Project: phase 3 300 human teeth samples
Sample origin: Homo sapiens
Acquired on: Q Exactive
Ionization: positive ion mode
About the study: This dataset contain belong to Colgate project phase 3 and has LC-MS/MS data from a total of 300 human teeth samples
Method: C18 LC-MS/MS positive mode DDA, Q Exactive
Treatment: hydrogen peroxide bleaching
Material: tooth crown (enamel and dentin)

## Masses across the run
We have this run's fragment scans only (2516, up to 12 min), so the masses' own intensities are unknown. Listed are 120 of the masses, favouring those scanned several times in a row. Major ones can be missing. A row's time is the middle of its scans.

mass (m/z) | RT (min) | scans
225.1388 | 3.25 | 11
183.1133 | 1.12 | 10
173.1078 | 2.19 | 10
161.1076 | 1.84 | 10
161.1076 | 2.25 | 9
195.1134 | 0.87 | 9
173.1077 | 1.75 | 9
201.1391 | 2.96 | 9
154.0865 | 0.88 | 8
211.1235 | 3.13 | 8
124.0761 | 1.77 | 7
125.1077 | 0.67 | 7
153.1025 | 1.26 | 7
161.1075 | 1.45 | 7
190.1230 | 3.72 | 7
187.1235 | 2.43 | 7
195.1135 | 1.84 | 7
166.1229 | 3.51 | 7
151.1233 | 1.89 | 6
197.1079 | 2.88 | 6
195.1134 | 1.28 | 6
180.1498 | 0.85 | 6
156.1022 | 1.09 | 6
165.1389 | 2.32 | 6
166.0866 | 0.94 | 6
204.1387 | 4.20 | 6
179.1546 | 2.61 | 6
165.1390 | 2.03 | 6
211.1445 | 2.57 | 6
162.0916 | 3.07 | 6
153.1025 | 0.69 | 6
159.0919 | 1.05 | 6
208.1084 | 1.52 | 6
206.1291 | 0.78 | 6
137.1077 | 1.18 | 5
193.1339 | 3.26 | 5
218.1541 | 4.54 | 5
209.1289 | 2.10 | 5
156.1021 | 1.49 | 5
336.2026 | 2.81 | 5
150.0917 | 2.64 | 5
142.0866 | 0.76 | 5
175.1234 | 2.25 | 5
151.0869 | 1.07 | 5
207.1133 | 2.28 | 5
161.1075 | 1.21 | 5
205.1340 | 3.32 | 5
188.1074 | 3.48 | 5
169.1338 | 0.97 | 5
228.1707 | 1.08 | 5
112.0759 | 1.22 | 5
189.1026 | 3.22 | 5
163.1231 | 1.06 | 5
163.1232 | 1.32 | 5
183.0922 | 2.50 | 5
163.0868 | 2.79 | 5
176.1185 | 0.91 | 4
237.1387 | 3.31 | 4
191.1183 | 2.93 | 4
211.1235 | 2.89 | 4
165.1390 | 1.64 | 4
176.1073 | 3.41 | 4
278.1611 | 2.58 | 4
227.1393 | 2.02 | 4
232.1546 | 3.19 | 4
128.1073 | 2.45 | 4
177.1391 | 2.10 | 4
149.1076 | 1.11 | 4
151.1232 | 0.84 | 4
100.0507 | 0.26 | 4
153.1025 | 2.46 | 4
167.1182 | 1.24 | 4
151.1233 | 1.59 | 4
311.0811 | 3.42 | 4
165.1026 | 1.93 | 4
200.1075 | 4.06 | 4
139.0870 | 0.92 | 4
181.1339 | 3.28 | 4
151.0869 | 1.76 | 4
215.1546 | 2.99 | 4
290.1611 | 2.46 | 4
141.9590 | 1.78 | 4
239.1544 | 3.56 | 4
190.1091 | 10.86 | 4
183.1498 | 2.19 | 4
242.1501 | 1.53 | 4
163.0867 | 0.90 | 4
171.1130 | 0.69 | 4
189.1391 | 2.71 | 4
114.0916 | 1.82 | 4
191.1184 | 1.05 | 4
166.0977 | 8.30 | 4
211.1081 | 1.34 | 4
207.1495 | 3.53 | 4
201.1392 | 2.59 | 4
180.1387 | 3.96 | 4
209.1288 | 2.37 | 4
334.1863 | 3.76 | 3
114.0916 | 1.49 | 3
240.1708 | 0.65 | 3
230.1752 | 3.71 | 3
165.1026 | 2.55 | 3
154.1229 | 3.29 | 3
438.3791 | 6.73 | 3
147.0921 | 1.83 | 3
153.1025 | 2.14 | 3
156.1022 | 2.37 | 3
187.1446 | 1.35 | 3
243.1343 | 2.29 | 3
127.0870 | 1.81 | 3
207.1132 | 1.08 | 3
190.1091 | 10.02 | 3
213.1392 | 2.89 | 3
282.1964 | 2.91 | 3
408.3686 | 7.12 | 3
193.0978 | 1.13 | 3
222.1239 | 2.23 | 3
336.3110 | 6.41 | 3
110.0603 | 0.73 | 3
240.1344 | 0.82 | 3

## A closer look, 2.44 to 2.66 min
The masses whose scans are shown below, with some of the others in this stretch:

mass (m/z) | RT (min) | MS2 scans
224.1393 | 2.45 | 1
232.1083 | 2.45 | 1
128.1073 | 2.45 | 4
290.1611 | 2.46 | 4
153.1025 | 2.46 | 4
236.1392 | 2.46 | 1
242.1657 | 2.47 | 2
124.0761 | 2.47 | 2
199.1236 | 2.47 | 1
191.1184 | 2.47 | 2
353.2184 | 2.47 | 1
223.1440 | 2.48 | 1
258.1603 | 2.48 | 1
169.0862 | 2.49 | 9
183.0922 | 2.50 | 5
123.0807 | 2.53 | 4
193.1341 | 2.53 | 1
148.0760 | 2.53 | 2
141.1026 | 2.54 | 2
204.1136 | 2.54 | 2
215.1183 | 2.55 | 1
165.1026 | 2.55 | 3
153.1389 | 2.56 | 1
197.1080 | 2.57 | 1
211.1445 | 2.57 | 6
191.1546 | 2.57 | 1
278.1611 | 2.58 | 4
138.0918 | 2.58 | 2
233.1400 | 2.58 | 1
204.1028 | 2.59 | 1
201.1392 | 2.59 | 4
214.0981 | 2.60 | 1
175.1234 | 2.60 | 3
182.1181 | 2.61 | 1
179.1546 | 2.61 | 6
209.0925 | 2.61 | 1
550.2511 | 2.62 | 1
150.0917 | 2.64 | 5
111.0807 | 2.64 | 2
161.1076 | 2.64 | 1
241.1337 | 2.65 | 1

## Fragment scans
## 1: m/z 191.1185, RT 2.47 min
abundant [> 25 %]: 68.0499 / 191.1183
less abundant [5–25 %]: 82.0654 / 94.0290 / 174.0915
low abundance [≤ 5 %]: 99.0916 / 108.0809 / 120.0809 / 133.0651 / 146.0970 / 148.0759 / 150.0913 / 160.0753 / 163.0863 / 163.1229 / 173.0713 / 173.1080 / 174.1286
The ion is C11H15N2O+. (p = 0.97).
Assigned peaks:
191.1183 precursor
174.0915 C11H12NO+ (loss of NH3)
173.1080 C11H13N2+ (loss of H2O)
163.1229 C10H15N2+ (loss of CO)
163.0863 C9H11N2O+ (loss of C2H4)
160.0753 C10H10NO+ (loss of CH5N)
150.0913 C9H12NO+ (loss of C2H3N)
148.0759 C9H10NO+ (loss of C2H5N)
146.0970 C10H12N+ (loss of CH3NO)
133.0651 C9H9O+ (loss of C2H6N2)
120.0809 C8H10N+ (loss of C3H5NO)
108.0809 C7H10N+ (loss of C4H5NO)
99.0916 C5H11N2+ (loss of C6H4O)
94.0290 C5H4NO+ (loss of C6H11N)
82.0654 C5H8N+
68.0499 C4H6N+

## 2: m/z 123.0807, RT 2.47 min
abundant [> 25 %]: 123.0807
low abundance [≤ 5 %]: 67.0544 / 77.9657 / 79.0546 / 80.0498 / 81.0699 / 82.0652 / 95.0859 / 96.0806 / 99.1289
Likely formula C8H10O ([M+H]+, ion C8H11O+). (p = 0.95).
Assigned peaks:
123.0807 precursor
95.0859 C7H11+ (loss of CO)
81.0699 C6H9+ (loss of C2H2O)
79.0546 C6H7+ (loss of C2H4O)
67.0544 C5H7+ (loss of C3H4O)

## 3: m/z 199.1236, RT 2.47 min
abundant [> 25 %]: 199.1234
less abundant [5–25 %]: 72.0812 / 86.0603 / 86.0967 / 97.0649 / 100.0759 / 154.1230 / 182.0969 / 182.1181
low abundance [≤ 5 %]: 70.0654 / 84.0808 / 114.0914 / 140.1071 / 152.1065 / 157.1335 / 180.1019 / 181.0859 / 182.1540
Best ion formula, uncertain: C13H15N2+. Another ion of the same compound would help confirm this.

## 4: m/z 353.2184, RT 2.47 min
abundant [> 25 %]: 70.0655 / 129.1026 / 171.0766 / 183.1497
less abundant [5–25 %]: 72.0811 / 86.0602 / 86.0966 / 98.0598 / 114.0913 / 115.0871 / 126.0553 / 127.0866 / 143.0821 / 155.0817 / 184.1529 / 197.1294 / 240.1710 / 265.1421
Likely formula C17H28N4O4 ([M+H]+, ion C17H29N4O4+). (p = 0.99). Class: Carboxylic acids and derivatives.
Assigned peaks:
240.1710 C12H22N3O2+
197.1294 C10H17N2O2+
183.1497 C10H19N2O+
171.0766 C7H11N2O3+
155.0817 C7H11N2O2+
143.0821 C6H11N2O2+
129.1026 C6H13N2O+
127.0866 C6H11N2O+
126.0553 C6H8NO2+
115.0871 C5H11N2O+
114.0913 C6H12NO+
98.0598 C5H8NO+
86.0966 C5H12N+
86.0602 C4H8NO+
72.0811 C4H10N+
70.0655 C4H8N+

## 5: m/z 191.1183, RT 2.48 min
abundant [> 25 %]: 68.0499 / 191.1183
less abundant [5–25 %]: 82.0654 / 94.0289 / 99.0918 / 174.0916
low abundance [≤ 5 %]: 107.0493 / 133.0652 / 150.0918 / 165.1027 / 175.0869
The ion is C11H15N2O+. (p = 0.97).
Assigned peaks:
191.1183 precursor
174.0916 C11H12NO+ (loss of NH3)
165.1027 C9H13N2O+ (loss of C2H2)
150.0918 C9H12NO+ (loss of C2H3N)
99.0918 C5H11N2+ (loss of C6H4O)
94.0289 C5H4NO+ (loss of C6H11N)
82.0654 C5H8N+
68.0499 C4H6N+

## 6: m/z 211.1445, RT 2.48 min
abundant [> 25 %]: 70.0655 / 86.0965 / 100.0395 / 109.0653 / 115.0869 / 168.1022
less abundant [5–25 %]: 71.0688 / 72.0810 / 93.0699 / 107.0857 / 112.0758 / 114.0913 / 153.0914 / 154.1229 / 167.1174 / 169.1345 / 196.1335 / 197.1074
Best ion formula, uncertain: C11H19N2O2+. (p = 0.76).
Assigned peaks:
169.1345 C9H17N2O+ (loss of C2H2O)
168.1022 C9H14NO2+ (loss of C2H5N)
167.1174 C9H15N2O+ (loss of C2H4O)
154.1229 C9H16NO+ (loss of C2H3NO)
153.0914 C9H13O2+ (loss of C2H6N2)
115.0869 C5H11N2O+ (loss of C6H8O)
114.0913 C6H12NO+ (loss of C5H7NO)
112.0758 C6H10NO+ (loss of C5H9NO)
109.0653 C7H9O+
107.0857 C8H11+
100.0395 C4H6NO2+
93.0699 C7H9+
86.0965 C5H12N+
72.0810 C4H10N+
70.0655 C4H8N+

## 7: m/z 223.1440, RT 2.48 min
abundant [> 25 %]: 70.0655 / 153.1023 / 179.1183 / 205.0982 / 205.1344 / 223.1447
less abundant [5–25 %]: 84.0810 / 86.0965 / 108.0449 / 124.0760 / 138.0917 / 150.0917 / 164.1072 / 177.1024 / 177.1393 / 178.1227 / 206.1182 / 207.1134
The ion is C12H19N2O2+. (p = 0.95).
Assigned peaks:
223.1447 precursor
207.1134 C11H15N2O2+ (loss of CH4)
206.1182 C12H16NO2+ (loss of NH3)
205.1344 C12H17N2O+ (loss of H2O)
179.1183 C10H15N2O+ (loss of C2H4O)
178.1227 C11H16NO+ (loss of CH3NO)
177.1393 C11H17N2+ (loss of CH2O2)
177.1024 C10H13N2O+ (loss of C2H6O)
164.1072 C10H14NO+ (loss of C2H5NO)
153.1023 C8H13N2O+ (loss of C4H6O)
150.0917 C9H12NO+ (loss of C3H7NO)
138.0917 C8H12NO+ (loss of C4H7NO)
124.0760 C7H10NO+ (loss of C5H9NO)
108.0449 C6H6NO+
86.0965 C5H12N+
84.0810 C5H10N+
70.0655 C4H8N+

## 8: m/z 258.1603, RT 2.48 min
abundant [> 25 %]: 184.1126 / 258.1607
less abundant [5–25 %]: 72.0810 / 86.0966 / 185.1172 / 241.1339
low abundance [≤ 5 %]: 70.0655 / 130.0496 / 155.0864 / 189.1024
Best ion formula, uncertain: C15H20N3O+. (p = 0.55).
Assigned peaks:
258.1607 precursor
241.1339 C15H17N2O+ (loss of NH3)
184.1126 C13H14N+ (loss of C2H6N2O)
86.0966 C5H12N+
72.0810 C4H10N+
70.0655 C4H8N+

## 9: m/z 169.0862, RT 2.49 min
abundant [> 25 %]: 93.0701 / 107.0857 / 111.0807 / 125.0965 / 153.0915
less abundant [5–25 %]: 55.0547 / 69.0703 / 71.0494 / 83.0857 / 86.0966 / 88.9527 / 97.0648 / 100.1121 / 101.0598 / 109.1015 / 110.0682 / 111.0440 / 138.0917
Precursor loses CO2 to 125.0965, C3H2O3 to 83.0857. Low-mass fragments fit 153.0915 C9H13O2+, 125.0965 C8H13O+, 111.0807 C7H11O+, 111.0440 C6H7O2+, 109.1015 C8H13+, 107.0857 C8H11+, 101.0598 C5H9O2+, 97.0648 C6H9O+, 93.0701 C7H9+, 83.0857 C6H11+, 71.0494 C4H7O+, 69.0703 C5H9+, 55.0547 C4H7+.

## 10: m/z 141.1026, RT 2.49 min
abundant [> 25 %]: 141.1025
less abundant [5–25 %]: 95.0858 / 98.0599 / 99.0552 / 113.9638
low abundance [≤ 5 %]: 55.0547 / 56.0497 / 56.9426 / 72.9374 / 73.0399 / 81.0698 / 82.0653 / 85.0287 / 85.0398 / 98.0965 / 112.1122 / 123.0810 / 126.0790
Likely formula C7H12N2O ([M+H]+, ion C7H13N2O+).

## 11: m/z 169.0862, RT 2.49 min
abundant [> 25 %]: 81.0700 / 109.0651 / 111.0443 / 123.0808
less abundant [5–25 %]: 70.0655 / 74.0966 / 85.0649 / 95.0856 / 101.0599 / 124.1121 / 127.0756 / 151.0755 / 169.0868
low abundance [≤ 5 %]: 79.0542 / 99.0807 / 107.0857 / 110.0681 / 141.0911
The ion is C9H13O3+. (p = 1.00).
Assigned peaks:
169.0868 precursor
151.0755 C9H11O2+ (loss of H2O)
141.0911 C8H13O2+ (loss of CO)
127.0756 C7H11O2+ (loss of C2H2O)
123.0808 C8H11O+ (loss of CH2O2)
111.0443 C6H7O2+ (loss of C3H6O)
109.0651 C7H9O+ (loss of C2H4O2)
107.0857 C8H11+ (loss of CH2O3)
101.0599 C5H9O2+ (loss of C4H4O)
99.0807 C6H11O+ (loss of C3H2O2)
95.0856 C7H11+ (loss of C2H2O3)
85.0649 C5H9O+ (loss of C4H4O2)
81.0700 C6H9+ (loss of C3H4O3)
79.0542 C6H7+ (loss of C3H6O3)

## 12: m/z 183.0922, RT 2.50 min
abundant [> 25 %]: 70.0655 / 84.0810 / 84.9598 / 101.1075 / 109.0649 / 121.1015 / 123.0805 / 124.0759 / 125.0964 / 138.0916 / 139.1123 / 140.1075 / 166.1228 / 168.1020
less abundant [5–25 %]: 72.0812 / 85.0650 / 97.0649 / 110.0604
Low-mass fragments fit 121.1015 C9H13+.

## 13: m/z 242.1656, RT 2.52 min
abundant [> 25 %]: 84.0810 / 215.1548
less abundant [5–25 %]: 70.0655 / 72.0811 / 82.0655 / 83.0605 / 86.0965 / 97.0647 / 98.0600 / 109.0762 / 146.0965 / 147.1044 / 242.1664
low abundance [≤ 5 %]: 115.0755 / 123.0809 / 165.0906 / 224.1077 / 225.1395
Best ion formula, uncertain: C15H20N3+. (p = 0.55).
Assigned peaks:
242.1664 precursor
225.1395 C15H17N2+ (loss of NH3)
215.1548 C14H19N2+ (loss of HCN)
146.0965 C10H12N+ (loss of C5H8N2)
109.0762 C6H9N2+
86.0965 C5H12N+
84.0810 C5H10N+
83.0605 C4H7N2+
82.0655 C5H8N+
72.0811 C4H10N+
70.0655 C4H8N+

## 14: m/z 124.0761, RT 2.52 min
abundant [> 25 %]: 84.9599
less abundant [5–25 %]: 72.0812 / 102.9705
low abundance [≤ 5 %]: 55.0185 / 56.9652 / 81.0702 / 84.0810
Best ion formula, uncertain: C7H10NO+. This scan alone may not settle the call. Some main peaks are unassigned, so the spectrum may be mixed.

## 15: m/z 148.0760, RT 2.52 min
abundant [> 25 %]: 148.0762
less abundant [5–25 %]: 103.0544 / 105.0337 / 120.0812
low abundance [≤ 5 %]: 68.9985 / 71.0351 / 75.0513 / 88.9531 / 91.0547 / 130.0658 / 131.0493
The ion is C9H10NO+. (p = 1.00).
Assigned peaks:
148.0762 precursor
131.0493 C9H7O+ (loss of NH3)
130.0658 C9H8N+ (loss of H2O)
120.0812 C8H10N+ (loss of CO)
105.0337 C7H5O+ (loss of C2H5N)
103.0544 C8H7+ (loss of CH3NO)
91.0547 C7H7+ (loss of C2H3NO)

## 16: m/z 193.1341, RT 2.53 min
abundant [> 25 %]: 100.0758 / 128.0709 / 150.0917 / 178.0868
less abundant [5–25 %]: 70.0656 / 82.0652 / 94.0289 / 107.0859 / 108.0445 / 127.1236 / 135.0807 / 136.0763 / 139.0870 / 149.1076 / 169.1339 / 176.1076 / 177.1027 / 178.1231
Best ion formula, uncertain: C11H17N2O+. (p = 0.88).
Assigned peaks:
177.1027 C10H13N2O+ (loss of CH4)
176.1076 C11H14NO+ (loss of NH3)
150.0917 C9H12NO+ (loss of C2H5N)
149.1076 C9H13N2+ (loss of C2H4O)
139.0870 C7H11N2O+ (loss of C4H6)
136.0763 C8H10NO+ (loss of C3H7N)
135.0807 C9H11O+ (loss of C2H6N2)
127.1236 C7H15N2+ (loss of C4H2O)
108.0445 C6H6NO+ (loss of C5H11N)
107.0859 C8H11+ (loss of C3H6N2O)
100.0758 C5H10NO+ (loss of C6H7N)
94.0289 C5H4NO+ (loss of C6H13N)
82.0652 C5H8N+
70.0656 C4H8N+

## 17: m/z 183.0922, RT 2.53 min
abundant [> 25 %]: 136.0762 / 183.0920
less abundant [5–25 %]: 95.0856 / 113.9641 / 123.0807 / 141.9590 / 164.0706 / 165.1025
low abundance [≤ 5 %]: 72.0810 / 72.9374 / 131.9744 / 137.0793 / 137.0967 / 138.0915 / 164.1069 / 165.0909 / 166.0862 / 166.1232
Low-mass fragments fit 95.0856 C7H11+.

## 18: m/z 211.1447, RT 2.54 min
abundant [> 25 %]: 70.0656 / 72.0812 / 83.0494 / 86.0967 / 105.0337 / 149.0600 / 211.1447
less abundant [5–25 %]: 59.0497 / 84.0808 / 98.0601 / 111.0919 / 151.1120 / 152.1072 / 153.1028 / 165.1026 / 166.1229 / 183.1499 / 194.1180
Likely formula C11H18N2O2 ([M+H]+, ion C11H19N2O2+). (p = 0.83).
Assigned peaks:
211.1447 precursor
194.1180 C11H16NO2+ (loss of NH3)
183.1499 C10H19N2O+ (loss of CO)
166.1229 C10H16NO+ (loss of CH3NO)
165.1026 C9H13N2O+ (loss of C2H6O)
153.1028 C8H13N2O+ (loss of C3H6O)
152.1072 C9H14NO+ (loss of C2H5NO)
151.1120 C10H15O+ (loss of CH4N2O)
111.0919 C6H11N2+
105.0337 C7H5O+
98.0601 C5H8NO+
86.0967 C5H12N+
84.0808 C5H10N+
83.0494 C5H7O+
72.0812 C4H10N+
70.0656 C4H8N+
59.0497 C3H7O+
Structure candidates for C11H18N2O2 [M+H]+, most likely first:
3-methyl-N-(2-oxoazepan-3-yl)but-2-enamide, CC(C)=CC(=O)NC1CCCCNC1=O: 8%
Cyclo(proline-leucine), CC(C)CC1NC(=O)C2CCCN2C1=O: 4%
something else: 88%

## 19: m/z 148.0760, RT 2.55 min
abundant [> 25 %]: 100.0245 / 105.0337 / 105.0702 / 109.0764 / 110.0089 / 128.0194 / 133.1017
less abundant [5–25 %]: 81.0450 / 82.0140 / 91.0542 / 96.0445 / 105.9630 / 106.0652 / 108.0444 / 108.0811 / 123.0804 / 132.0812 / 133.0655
Best ion formula, uncertain: C9H10NO+. This scan alone may not settle the call. Some main peaks are unassigned, so the spectrum may be mixed.

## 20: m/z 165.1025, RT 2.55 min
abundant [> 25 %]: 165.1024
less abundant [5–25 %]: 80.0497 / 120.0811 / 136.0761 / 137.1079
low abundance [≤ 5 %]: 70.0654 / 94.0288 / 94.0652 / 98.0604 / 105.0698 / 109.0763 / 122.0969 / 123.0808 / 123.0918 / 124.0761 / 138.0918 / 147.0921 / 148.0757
The ion is C9H13N2O+. (p = 1.00).
Assigned peaks:
165.1024 precursor
148.0757 C9H10NO+ (loss of NH3)
147.0921 C9H11N2+ (loss of H2O)
138.0918 C8H12NO+ (loss of HCN)
137.1079 C8H13N2+ (loss of CO)
136.0761 C8H10NO+ (loss of CH3N)
124.0761 C7H10NO+ (loss of C2H3N)
123.0918 C7H11N2+ (loss of C2H2O)
123.0808 C8H11O+ (loss of CH2N2)
122.0969 C8H12N+ (loss of HNCO)
120.0811 C8H10N+ (loss of CH3NO)
109.0763 C6H9N2+ (loss of C3H4O)
105.0698 C8H9+ (loss of CH4N2O)
98.0604 C5H8NO+ (loss of C4H5N)
94.0652 C6H8N+ (loss of C3H5NO)
94.0288 C5H4NO+ (loss of C4H9N)
80.0497 C5H6N+ (loss of C4H7NO)
70.0654 C4H8N+ (loss of C5H5NO)

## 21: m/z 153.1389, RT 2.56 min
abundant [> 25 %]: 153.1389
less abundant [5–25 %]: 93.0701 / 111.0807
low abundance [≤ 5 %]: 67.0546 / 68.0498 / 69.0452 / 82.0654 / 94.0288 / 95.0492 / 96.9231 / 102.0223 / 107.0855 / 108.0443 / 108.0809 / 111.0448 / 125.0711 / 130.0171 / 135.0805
Best ion formula, uncertain: C9H17N2+. The call may need more than this one scan.

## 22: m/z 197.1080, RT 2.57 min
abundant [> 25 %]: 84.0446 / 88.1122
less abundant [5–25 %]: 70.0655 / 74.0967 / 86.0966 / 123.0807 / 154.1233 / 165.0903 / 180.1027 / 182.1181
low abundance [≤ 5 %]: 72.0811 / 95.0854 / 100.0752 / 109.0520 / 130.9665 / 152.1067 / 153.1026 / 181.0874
Best ion formula, uncertain: C13H13N2+. Another ion of the same compound would help confirm this. Some main peaks are unassigned, so the spectrum may be mixed.

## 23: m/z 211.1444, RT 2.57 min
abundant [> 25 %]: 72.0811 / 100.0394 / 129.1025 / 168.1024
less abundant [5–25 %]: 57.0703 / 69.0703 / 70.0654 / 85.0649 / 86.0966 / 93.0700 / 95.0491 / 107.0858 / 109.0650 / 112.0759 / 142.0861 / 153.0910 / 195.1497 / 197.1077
Likely formula C11H18N2O2 ([M+H]+, ion C11H19N2O2+). (p = 0.78).
Assigned peaks:
168.1024 C9H14NO2+ (loss of C2H5N)
153.0910 C9H13O2+ (loss of C2H6N2)
142.0861 C7H12NO2+ (loss of C4H7N)
129.1025 C6H13N2O+ (loss of C5H6O)
112.0759 C6H10NO+ (loss of C5H9NO)
109.0650 C7H9O+
107.0858 C8H11+
100.0394 C4H6NO2+
95.0491 C6H7O+
93.0700 C7H9+
86.0966 C5H12N+
85.0649 C5H9O+
72.0811 C4H10N+
70.0654 C4H8N+
69.0703 C5H9+
57.0703 C4H9+

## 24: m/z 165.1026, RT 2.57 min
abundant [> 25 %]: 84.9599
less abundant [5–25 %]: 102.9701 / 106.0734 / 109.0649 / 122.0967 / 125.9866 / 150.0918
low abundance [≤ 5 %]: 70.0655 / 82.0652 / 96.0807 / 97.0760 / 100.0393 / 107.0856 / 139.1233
The ion is C9H13N2O+. This scan alone may not settle the call. Some main peaks are unassigned, so the spectrum may be mixed.

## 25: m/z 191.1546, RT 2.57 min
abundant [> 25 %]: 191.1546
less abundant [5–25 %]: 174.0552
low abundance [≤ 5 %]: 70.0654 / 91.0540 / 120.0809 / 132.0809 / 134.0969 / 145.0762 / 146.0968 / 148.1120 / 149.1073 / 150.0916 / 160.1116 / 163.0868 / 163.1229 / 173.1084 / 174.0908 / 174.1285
Best ion formula, uncertain: C12H19N2+. This scan alone may not settle the call.

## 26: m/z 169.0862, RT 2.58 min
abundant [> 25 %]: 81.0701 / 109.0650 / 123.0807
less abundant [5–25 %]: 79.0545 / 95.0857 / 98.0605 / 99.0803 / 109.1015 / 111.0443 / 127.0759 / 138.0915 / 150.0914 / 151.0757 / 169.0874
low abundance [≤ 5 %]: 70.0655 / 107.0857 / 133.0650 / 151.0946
The ion is C9H13O3+. (p = 1.00).
Assigned peaks:
169.0874 precursor
151.0757 C9H11O2+ (loss of H2O)
133.0650 C9H9O+ (loss of 2 H2O)
127.0759 C7H11O2+ (loss of C2H2O)
123.0807 C8H11O+ (loss of CH2O2)
111.0443 C6H7O2+ (loss of C3H6O)
109.0650 C7H9O+ (loss of C2H4O2)
107.0857 C8H11+ (loss of CH2O3)
99.0803 C6H11O+ (loss of C3H2O2)
95.0857 C7H11+ (loss of C2H2O3)
81.0701 C6H9+ (loss of C3H4O3)
79.0545 C6H7+ (loss of C3H6O3)

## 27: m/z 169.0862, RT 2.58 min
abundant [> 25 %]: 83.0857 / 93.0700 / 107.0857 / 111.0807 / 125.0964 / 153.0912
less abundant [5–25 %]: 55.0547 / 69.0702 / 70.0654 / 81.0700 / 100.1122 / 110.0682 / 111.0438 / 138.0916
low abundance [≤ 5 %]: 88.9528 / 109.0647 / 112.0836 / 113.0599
The ion is C9H13O3+. (p = 1.00).
Assigned peaks:
125.0964 C8H13O+ (loss of CO2)
113.0599 C6H9O2+ (loss of C3H4O)
111.0807 C7H11O+ (loss of C2H2O2)
111.0438 C6H7O2+ (loss of C3H6O)
109.0647 C7H9O+ (loss of C2H4O2)
107.0857 C8H11+ (loss of CH2O3)
93.0700 C7H9+ (loss of C2H4O3)
83.0857 C6H11+ (loss of C3H2O3)
81.0700 C6H9+ (loss of C3H4O3)
69.0702 C5H9+
55.0547 C4H7+

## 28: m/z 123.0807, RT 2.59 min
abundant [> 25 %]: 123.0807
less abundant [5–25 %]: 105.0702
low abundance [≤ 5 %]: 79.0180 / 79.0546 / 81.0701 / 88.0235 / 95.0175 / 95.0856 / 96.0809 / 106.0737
The ion is C8H11O+. (p = 0.99).
Assigned peaks:
123.0807 precursor
105.0702 C8H9+ (loss of H2O)
95.0856 C7H11+ (loss of CO)
81.0701 C6H9+ (loss of C2H2O)
79.0546 C6H7+ (loss of C2H4O)
79.0180 C5H3O+ (loss of C3H8)
Structure candidates for C8H10O [M+H]+, most likely first:
2-(3-methylcyclopent-2-en-1-ylidene)acetaldehyde, CC1=CC(=CC=O)CC1: 7%
octa-2,4,7-trienal, C=CCC=CC=CC=O: 5%
something else: 88%

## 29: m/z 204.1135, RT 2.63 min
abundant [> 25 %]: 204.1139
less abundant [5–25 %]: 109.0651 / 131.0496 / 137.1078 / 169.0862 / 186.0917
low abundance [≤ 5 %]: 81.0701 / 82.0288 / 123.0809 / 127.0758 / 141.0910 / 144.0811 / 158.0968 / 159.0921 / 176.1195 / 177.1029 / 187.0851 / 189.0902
The ion is C11H14N3O+. (p = 0.91).
Assigned peaks:
204.1139 precursor
189.0902 C10H11N3O+•
177.1029 C10H13N2O+ (loss of HCN)
176.1195 C10H14N3+ (loss of CO)
159.0921 C10H11N2+ (loss of CH3NO)
144.0811 C10H10N+ (loss of CH4N2O)
137.1078 C8H13N2+ (loss of C3HNO)
131.0496 C9H7O+ (loss of C2H7N3)
123.0809 C8H11O+ (loss of C3H3N3)
109.0651 C7H9O+ (loss of C4H5N3)
82.0288 C4H4NO+
81.0701 C6H9+

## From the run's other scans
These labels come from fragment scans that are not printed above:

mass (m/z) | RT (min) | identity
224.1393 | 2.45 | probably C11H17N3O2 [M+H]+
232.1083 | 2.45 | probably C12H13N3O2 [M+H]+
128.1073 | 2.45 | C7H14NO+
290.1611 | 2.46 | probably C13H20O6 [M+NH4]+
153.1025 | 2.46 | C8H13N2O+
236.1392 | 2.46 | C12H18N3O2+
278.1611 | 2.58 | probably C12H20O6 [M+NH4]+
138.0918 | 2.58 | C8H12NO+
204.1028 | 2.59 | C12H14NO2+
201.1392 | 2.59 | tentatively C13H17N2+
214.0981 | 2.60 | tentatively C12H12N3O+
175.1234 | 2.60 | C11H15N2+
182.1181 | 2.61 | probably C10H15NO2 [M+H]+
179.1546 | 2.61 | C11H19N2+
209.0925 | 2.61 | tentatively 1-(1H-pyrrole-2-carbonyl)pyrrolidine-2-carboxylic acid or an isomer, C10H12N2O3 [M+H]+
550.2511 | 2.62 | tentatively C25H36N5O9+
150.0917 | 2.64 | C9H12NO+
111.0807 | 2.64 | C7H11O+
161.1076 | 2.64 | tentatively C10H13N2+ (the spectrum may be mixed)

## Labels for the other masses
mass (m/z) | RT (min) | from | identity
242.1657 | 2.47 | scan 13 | tentatively C15H20N3+
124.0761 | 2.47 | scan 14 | tentatively C7H10NO+ (the spectrum may be mixed)
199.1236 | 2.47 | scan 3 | tentatively C13H15N2+
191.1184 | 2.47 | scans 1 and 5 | C11H15N2O+
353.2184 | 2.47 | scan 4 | probably C17H28N4O4 [M+H]+
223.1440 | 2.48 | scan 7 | C12H19N2O2+
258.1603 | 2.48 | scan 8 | tentatively C15H20N3O+
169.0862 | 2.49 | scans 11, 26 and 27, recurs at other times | C9H13O3+ (perhaps background, or a peak's tail)
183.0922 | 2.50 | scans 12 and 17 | not assigned
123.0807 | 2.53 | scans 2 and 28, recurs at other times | probably C8H10O [M+H]+ (perhaps background, or a peak's tail)
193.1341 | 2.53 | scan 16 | tentatively C11H17N2O+
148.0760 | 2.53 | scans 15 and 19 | C9H10NO+
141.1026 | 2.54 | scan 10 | probably C7H12N2O [M+H]+
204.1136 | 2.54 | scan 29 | C11H14N3O+
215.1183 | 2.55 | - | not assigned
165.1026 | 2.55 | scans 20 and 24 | C9H13N2O+
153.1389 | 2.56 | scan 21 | tentatively C9H17N2+
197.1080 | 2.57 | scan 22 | tentatively C13H13N2+ (the spectrum may be mixed)
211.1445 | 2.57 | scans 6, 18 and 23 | probably C11H18N2O2 [M+H]+
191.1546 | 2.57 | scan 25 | tentatively C12H19N2+
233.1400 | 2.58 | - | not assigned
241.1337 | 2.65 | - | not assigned